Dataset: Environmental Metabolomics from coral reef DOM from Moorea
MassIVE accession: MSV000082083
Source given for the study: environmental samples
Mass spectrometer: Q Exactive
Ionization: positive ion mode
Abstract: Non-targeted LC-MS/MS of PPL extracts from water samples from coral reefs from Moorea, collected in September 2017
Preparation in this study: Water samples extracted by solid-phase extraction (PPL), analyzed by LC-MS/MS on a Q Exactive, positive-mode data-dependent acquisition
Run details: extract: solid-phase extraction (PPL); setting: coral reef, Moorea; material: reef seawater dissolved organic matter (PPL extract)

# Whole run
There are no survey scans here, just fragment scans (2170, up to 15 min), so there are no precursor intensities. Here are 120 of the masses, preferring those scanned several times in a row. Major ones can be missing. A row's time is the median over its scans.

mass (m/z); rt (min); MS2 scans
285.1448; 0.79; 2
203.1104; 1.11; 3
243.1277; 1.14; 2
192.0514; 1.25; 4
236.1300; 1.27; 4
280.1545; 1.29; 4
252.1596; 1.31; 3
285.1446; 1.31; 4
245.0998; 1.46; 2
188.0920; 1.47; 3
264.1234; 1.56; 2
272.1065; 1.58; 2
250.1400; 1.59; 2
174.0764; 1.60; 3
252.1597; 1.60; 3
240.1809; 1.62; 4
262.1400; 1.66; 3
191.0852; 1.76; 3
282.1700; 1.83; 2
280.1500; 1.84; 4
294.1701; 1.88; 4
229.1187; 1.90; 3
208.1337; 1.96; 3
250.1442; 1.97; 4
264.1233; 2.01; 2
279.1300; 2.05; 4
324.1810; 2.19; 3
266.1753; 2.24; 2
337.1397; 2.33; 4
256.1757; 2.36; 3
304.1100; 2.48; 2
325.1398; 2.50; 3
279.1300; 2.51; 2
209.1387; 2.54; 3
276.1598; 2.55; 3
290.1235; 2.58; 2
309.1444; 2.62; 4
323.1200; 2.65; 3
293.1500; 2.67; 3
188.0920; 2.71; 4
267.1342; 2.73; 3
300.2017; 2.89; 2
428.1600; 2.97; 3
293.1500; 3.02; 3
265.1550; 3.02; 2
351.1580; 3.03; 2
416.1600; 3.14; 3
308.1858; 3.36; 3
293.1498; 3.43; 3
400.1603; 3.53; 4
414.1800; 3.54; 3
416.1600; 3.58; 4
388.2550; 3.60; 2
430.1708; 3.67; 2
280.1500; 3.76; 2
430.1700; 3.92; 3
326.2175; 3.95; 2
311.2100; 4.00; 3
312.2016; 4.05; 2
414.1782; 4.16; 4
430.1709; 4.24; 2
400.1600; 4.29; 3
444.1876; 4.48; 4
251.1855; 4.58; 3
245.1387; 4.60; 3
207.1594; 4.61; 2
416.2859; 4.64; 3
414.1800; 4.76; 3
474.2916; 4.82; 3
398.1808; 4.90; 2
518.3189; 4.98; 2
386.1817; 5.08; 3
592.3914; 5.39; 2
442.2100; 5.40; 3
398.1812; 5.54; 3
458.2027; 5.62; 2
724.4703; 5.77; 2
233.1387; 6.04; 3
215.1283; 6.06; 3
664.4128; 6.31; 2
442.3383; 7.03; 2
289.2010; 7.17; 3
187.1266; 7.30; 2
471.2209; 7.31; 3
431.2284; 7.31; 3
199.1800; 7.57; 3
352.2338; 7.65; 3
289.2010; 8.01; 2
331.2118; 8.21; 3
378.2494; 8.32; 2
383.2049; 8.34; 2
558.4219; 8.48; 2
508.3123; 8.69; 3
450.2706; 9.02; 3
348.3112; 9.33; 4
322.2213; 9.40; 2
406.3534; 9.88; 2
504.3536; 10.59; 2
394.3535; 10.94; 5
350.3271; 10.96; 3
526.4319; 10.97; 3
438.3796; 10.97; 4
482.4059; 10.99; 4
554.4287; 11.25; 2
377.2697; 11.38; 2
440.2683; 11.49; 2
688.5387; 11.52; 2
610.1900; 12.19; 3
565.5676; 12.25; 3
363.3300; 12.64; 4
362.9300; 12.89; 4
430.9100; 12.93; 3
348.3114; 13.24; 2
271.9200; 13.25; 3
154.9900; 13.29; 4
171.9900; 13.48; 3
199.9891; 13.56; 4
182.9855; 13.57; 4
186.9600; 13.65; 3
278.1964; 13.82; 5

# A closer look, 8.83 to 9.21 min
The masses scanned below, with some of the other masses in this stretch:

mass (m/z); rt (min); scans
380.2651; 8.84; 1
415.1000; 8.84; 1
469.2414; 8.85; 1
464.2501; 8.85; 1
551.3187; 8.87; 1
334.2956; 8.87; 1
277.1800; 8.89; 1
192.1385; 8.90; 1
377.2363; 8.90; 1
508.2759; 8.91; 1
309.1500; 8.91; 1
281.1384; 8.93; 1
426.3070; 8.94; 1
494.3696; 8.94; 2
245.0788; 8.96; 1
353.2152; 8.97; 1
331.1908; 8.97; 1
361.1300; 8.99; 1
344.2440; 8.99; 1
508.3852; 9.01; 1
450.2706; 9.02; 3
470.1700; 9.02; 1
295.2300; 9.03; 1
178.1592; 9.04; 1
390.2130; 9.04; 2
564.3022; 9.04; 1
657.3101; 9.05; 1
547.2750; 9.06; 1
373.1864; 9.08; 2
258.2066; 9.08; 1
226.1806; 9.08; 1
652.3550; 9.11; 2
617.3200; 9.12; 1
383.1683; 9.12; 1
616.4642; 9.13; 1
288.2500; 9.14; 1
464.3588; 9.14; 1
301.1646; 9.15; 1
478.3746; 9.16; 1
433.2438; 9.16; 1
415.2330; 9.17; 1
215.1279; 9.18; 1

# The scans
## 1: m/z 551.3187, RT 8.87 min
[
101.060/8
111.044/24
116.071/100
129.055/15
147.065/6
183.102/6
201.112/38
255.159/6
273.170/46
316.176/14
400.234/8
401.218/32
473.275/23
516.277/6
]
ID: Low-mass fragments fit 147.065 C6H11O4+, 129.055 C6H9O3+, 116.071 C5H10NO2+, 111.044 C6H7O2+, 101.060 C5H9O2+. Candidate ion formulas, none certain: C25H47N2O11+, score 0.68.

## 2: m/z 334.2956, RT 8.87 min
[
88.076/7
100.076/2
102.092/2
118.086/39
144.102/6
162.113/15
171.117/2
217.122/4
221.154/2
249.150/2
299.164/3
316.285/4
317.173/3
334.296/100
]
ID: Ion formula C18H40NO4+; adduct and structure open. Confidence 1.00.

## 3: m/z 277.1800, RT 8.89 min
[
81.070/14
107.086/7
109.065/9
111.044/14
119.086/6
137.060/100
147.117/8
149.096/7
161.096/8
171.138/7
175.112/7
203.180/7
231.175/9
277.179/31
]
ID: Ion formula C17H25O3+; adduct and structure open. Confidence 1.00.

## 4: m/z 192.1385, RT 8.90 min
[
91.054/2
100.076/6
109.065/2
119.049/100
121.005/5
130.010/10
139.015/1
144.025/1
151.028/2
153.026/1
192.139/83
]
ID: Ion formula C12H18NO+; adduct and structure open. Confidence 1.00.

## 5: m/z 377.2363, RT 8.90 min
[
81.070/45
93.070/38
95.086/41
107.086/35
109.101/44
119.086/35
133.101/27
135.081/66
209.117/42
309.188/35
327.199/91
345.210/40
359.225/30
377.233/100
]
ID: Losses from the precursor: CH4O to 345.210. Low-mass fragments fit 135.081 C9H11O+, 109.101 C8H13+, 95.086 C7H11+, 93.070 C7H9+, 81.070 C6H9+. Candidate ion formulas, none certain: C19H37O5S+, score 0.60. If right, neutral C19H36O5S, [M+H]+.

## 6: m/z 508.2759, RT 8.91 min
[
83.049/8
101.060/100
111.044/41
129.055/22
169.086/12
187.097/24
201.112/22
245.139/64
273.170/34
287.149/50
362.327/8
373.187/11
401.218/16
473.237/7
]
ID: Ion formula C23H42NO11+; adduct and structure open. Confidence 0.95.

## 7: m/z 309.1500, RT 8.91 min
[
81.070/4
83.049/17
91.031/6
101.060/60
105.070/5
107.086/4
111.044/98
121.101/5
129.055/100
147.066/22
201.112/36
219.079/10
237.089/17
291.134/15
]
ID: Low-mass fragments fit 147.066 C6H11O4+, 129.055 C6H9O3+, 111.044 C6H7O2+, 101.060 C5H9O2+, 83.049 C5H7O+.

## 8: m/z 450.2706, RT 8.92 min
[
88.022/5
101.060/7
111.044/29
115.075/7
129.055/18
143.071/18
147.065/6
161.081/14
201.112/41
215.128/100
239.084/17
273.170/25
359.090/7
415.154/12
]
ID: Ion C21H40NO9+, likely [M+NH4]+ of C21H36O9; structure open. Confidence 0.96.

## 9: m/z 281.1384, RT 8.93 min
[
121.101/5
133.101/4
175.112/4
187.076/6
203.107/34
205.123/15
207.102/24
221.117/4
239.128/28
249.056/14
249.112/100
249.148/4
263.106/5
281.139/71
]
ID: Ion C15H21O5+, likely [M+H]+ of C15H20O5; structure open. Confidence 0.86.

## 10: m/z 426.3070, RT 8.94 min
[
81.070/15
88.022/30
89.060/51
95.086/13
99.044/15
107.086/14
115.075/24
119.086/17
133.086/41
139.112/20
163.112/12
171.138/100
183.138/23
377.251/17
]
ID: Ion C20H44NO8+, likely [M+NH4]+ of C20H40O8; structure open. Confidence 0.93.

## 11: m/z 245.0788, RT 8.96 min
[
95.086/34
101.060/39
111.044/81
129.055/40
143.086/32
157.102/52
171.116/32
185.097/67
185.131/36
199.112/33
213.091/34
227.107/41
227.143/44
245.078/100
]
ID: Ion formula probably C12H14NaO4+. Confidence 0.85.

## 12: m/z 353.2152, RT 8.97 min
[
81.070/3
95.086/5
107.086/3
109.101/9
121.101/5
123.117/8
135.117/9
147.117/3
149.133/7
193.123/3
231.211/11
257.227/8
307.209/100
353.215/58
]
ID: Ion C20H33O3S+, likely [M+H]+ of C20H32O3S; structure open. Confidence 0.88.

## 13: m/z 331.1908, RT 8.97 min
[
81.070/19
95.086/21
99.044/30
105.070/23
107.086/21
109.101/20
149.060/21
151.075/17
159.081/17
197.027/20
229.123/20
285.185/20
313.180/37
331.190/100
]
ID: Ion formula C20H27O4+; adduct and structure open. Confidence 0.99.

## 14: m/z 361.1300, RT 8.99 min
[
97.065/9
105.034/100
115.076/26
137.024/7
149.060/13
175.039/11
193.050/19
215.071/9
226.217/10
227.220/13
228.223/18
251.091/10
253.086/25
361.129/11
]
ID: Ion C19H21O7+, likely [M+H]+ of C19H20O7; structure open. Confidence 0.97.

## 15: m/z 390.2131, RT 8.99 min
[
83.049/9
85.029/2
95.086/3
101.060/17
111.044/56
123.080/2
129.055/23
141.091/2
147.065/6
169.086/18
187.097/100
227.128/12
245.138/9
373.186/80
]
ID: Ion formula C18H32NO8+; adduct and structure open. Confidence 1.00.

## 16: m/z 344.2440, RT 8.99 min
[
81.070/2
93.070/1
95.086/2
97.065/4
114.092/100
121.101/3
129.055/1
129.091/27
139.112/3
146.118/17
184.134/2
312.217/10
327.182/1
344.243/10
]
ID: Ion C18H34NO5+, likely [M+H]+ of C18H33NO5; structure open. Confidence 1.00.
Ranked candidates for C18H33NO5 [M+H]+: 0.07 COC(=O)CCCCCCCCC(=O)NCCCCCC(=O)OC (in silico); 0.04 O=C(O)CCCCCCCCCCC(=O)NCCCCCC(=O)O (in silico); 0.89 not listed

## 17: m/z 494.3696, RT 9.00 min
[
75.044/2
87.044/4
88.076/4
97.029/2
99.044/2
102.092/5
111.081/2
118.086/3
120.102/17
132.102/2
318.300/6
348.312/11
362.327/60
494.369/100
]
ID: Losses from the precursor: C5H8O4 to 362.327, C6H10O4 to 348.312. Low-mass fragments fit 120.102 C5H14NO2+, 102.092 C5H12NO+, 88.076 C4H10NO+, 87.044 C4H7O2+. Candidate ion formulas, none certain: C25H52NO8+, score 0.84.

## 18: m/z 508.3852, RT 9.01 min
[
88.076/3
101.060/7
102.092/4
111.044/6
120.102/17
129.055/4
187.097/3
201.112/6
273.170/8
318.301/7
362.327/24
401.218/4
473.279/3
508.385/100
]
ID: Losses from the precursor: C6H10O4 to 362.327. Low-mass fragments fit 129.055 C6H9O3+, 120.102 C5H14NO2+, 111.044 C6H7O2+, 102.092 C5H12NO+, 101.060 C5H9O2+. Candidate ion formulas, none certain: C26H54NO8+, score 0.80.

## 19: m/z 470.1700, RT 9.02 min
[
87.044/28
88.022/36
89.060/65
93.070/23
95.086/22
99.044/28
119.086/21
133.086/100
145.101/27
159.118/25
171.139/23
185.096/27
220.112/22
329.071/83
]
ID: Low-mass fragments fit 145.101 C11H13+, 133.086 C6H13O3+, 99.044 C5H7O2+, 89.060 C4H9O2+, 87.044 C4H7O2+.

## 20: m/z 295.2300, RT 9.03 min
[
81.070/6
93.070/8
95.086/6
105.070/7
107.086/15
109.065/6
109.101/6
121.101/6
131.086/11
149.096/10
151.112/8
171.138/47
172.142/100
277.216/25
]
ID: Low-mass fragments fit 95.086 C7H11+, 93.070 C7H9+, 81.070 C6H9+.

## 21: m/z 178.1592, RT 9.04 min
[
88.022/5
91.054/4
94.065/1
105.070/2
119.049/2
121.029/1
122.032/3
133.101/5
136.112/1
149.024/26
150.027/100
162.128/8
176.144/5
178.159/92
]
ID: Ion formula C12H20N+; adduct and structure open. Much of the strong signal is not assigned to this ion.

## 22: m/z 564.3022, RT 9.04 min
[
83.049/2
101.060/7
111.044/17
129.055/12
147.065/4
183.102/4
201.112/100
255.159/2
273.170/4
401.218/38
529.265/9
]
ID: Ion formula C26H46NO12+; adduct and structure open. Confidence 0.98.

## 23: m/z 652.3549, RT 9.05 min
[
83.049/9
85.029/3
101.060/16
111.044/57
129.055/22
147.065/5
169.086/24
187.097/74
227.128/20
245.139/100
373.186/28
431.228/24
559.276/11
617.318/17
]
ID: Ion C30H54NO14+, likely [M+NH4]+ of C30H50O14; structure open. Confidence 0.92.

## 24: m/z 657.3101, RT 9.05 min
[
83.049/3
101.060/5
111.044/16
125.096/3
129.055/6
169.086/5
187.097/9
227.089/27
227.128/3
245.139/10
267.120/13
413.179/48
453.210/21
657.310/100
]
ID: Comes out with scan 23, and the two masses fit one molecule, C30H50O14, as [M+NH4]+ there and [M+Na]+ here. That would make the ion C30H50NaO14+.

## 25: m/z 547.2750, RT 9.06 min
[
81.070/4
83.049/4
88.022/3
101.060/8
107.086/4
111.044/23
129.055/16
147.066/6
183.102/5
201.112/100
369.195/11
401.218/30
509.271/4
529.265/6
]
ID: Losses from the precursor: C6H10O4 to 401.218. Ion C26H43O12+, likely [M+H]+ of C26H42O12; structure open. Confidence 0.81.
Ranked candidates for C26H42O12 [M+H]+: 0.16 O=C(O)CCCCC(=O)OCCCCOC(=O)CCCCC(=O)OCCCCOC(=O)CCCCC(=O)O (in silico); 0.84 not listed

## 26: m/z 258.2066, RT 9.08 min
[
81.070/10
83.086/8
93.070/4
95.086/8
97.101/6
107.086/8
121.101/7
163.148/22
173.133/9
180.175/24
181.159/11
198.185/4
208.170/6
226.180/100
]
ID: Ion formula C14H28NO3+; adduct and structure open. Confidence 1.00.

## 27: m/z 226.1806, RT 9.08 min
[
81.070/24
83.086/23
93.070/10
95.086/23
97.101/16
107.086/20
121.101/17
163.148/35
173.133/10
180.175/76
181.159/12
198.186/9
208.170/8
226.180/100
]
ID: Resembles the [M+H-H2O]+ spectrum of Brassylic acid (O=C(O)CCCCCCCCCCCC(=O)O, m/z 227.1642); the precursor differs by +HN -O. Ion formula C13H24NO2+. Likely change: O replaced by NH (such as acid to amide). The scaffold is a hypothesis.

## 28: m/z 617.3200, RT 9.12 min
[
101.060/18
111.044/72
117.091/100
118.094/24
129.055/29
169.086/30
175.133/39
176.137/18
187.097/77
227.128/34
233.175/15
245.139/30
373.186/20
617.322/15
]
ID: Appears at about the same time as scan 23, and the two masses fit one molecule, C30H50O14, as [M+NH4]+ there and [M+H-H2O]+ here. That would make the ion C30H49O13+.

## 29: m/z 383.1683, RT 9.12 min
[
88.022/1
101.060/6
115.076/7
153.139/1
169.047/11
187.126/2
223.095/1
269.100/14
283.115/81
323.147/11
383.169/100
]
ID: Ion C17H28NaO8+, likely [M+Na]+ of C17H28O8; structure open. Confidence 0.99. Class: Carboxylic acids and derivatives.

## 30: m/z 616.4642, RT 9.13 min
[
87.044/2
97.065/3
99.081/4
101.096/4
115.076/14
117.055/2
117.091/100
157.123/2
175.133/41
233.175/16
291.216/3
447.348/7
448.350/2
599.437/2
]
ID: [M+NH4]+ of C30H62O11: PPG (10), CC(O)COC(C)COC(C)COC(C)COC(C)COC(C)COC(C)COC(C)COC(C)COC(C)CO, or an isomer much like it. Confidence 0.95.
Ranked candidates for C30H62O11 [M+NH4]+: 0.48 PPG (10), CC(O)COC(C)COC(C)COC(C)COC(C)COC(C)COC(C)COC(C)COC(C)COC(C)CO; 0.10 CC(O)COC(C)COC(C)COC(C)COC(C)COCC(C)OCC(C)OCC(C)OCC(C)OCC(C)O; 0.42 not listed

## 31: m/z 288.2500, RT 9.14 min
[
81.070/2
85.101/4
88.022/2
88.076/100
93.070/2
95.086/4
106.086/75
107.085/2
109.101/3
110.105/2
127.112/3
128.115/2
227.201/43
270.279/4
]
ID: Low-mass fragments fit 88.076 C4H10NO+.

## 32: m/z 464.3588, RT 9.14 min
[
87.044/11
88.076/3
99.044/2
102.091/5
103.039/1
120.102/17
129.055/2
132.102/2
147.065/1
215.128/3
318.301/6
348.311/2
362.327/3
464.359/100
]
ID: Ion formula C24H50NO7+; adduct and structure open. Confidence 0.94.

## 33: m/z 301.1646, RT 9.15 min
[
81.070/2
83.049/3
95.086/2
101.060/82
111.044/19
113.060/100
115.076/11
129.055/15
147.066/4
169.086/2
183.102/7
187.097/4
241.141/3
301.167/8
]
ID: Ion formula probably C15H25O6+. Confidence 0.53.

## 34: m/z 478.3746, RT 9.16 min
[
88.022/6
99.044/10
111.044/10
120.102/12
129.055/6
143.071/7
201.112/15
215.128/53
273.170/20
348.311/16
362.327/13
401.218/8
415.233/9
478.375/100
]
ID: Ion formula probably C25H52NO7+. Confidence 0.61.

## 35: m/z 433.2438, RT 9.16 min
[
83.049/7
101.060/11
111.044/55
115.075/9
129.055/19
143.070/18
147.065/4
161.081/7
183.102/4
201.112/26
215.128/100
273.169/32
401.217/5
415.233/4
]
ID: Ion C21H37O9+, likely [M+H]+ of C21H36O9; structure open. Confidence 0.73.

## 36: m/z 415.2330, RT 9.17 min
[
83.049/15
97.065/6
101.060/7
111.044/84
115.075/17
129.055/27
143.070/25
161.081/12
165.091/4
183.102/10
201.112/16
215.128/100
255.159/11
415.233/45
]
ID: Appears at about the same time as scan 35, and the two masses fit one molecule, C21H36O9, as [M+H]+ there and [M+H-H2O]+ here. So this ion is probably C21H35O8+.

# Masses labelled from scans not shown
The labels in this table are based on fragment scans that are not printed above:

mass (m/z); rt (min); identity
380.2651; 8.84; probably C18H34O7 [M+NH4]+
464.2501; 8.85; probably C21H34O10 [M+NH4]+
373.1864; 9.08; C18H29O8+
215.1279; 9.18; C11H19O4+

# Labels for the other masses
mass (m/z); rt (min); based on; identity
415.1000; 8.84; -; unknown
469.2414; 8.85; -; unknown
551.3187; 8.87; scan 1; unknown
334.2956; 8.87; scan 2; C18H40NO4+
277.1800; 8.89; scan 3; C17H25O3+
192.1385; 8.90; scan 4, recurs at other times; C12H18NO+ (perhaps background, or a peak's tail)
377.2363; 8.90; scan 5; unknown
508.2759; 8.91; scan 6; C23H42NO11+
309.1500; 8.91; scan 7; unknown
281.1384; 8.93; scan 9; probably C15H20O5 [M+H]+
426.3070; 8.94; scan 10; probably C20H40O8 [M+NH4]+
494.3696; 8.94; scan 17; unknown
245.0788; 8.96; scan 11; tentatively C12H14NaO4+
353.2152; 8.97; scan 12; probably C20H32O3S [M+H]+
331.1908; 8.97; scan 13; C20H27O4+
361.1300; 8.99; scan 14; probably C19H20O7 [M+H]+
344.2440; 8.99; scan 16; probably C18H33NO5 [M+H]+
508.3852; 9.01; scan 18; unknown
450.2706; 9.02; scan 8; probably C21H36O9 [M+NH4]+
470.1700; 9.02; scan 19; unknown
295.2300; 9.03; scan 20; unknown
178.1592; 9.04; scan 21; probably C12H20N+ (the spectrum may be mixed)
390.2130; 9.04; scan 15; C18H32NO8+
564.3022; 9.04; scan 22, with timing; probably [M+NH4]+ of the molecule that gives 547.2750 (C26H42O12)
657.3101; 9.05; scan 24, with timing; probably [M+Na]+ of the molecule that gives 652.3550 (C30H50O14)
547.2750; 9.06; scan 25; probably C26H42O12 [M+H]+
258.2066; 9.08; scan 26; C14H28NO3+
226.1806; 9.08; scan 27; C13H24NO2+
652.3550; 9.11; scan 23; probably C30H50O14 [M+NH4]+
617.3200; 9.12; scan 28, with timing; probably [M+H-H2O]+ of the molecule that gives 652.3550 (C30H50O14)
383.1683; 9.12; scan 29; probably C17H28O8 [M+Na]+
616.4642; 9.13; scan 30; PPG (10) or an isomer, C30H62O11 [M+NH4]+, usually a lab contaminant
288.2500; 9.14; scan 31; unknown
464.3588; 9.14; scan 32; C24H50NO7+
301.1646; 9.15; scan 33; tentatively C15H25O6+
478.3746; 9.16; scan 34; tentatively C25H52NO7+
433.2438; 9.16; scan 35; probably C21H36O9 [M+H]+
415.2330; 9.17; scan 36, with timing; probably [M+H-H2O]+ of the molecule that gives 433.2438 (C21H36O9)

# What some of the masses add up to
- At 9.06 min, 2 masses probably come from one molecule, C26H42O12: 547.2750 [M+H]+ and 564.3022 [M+NH4]+.
- At 9.11 min, 3 masses probably come from one molecule, C30H50O14: 652.3550 [M+NH4]+, 657.3101 [M+Na]+ and 617.3200 [M+H-H2O]+.
- At 9.16 min, 2 masses probably come from one molecule, C21H36O9: 433.2438 [M+H]+ and 415.2330 [M+H-H2O]+.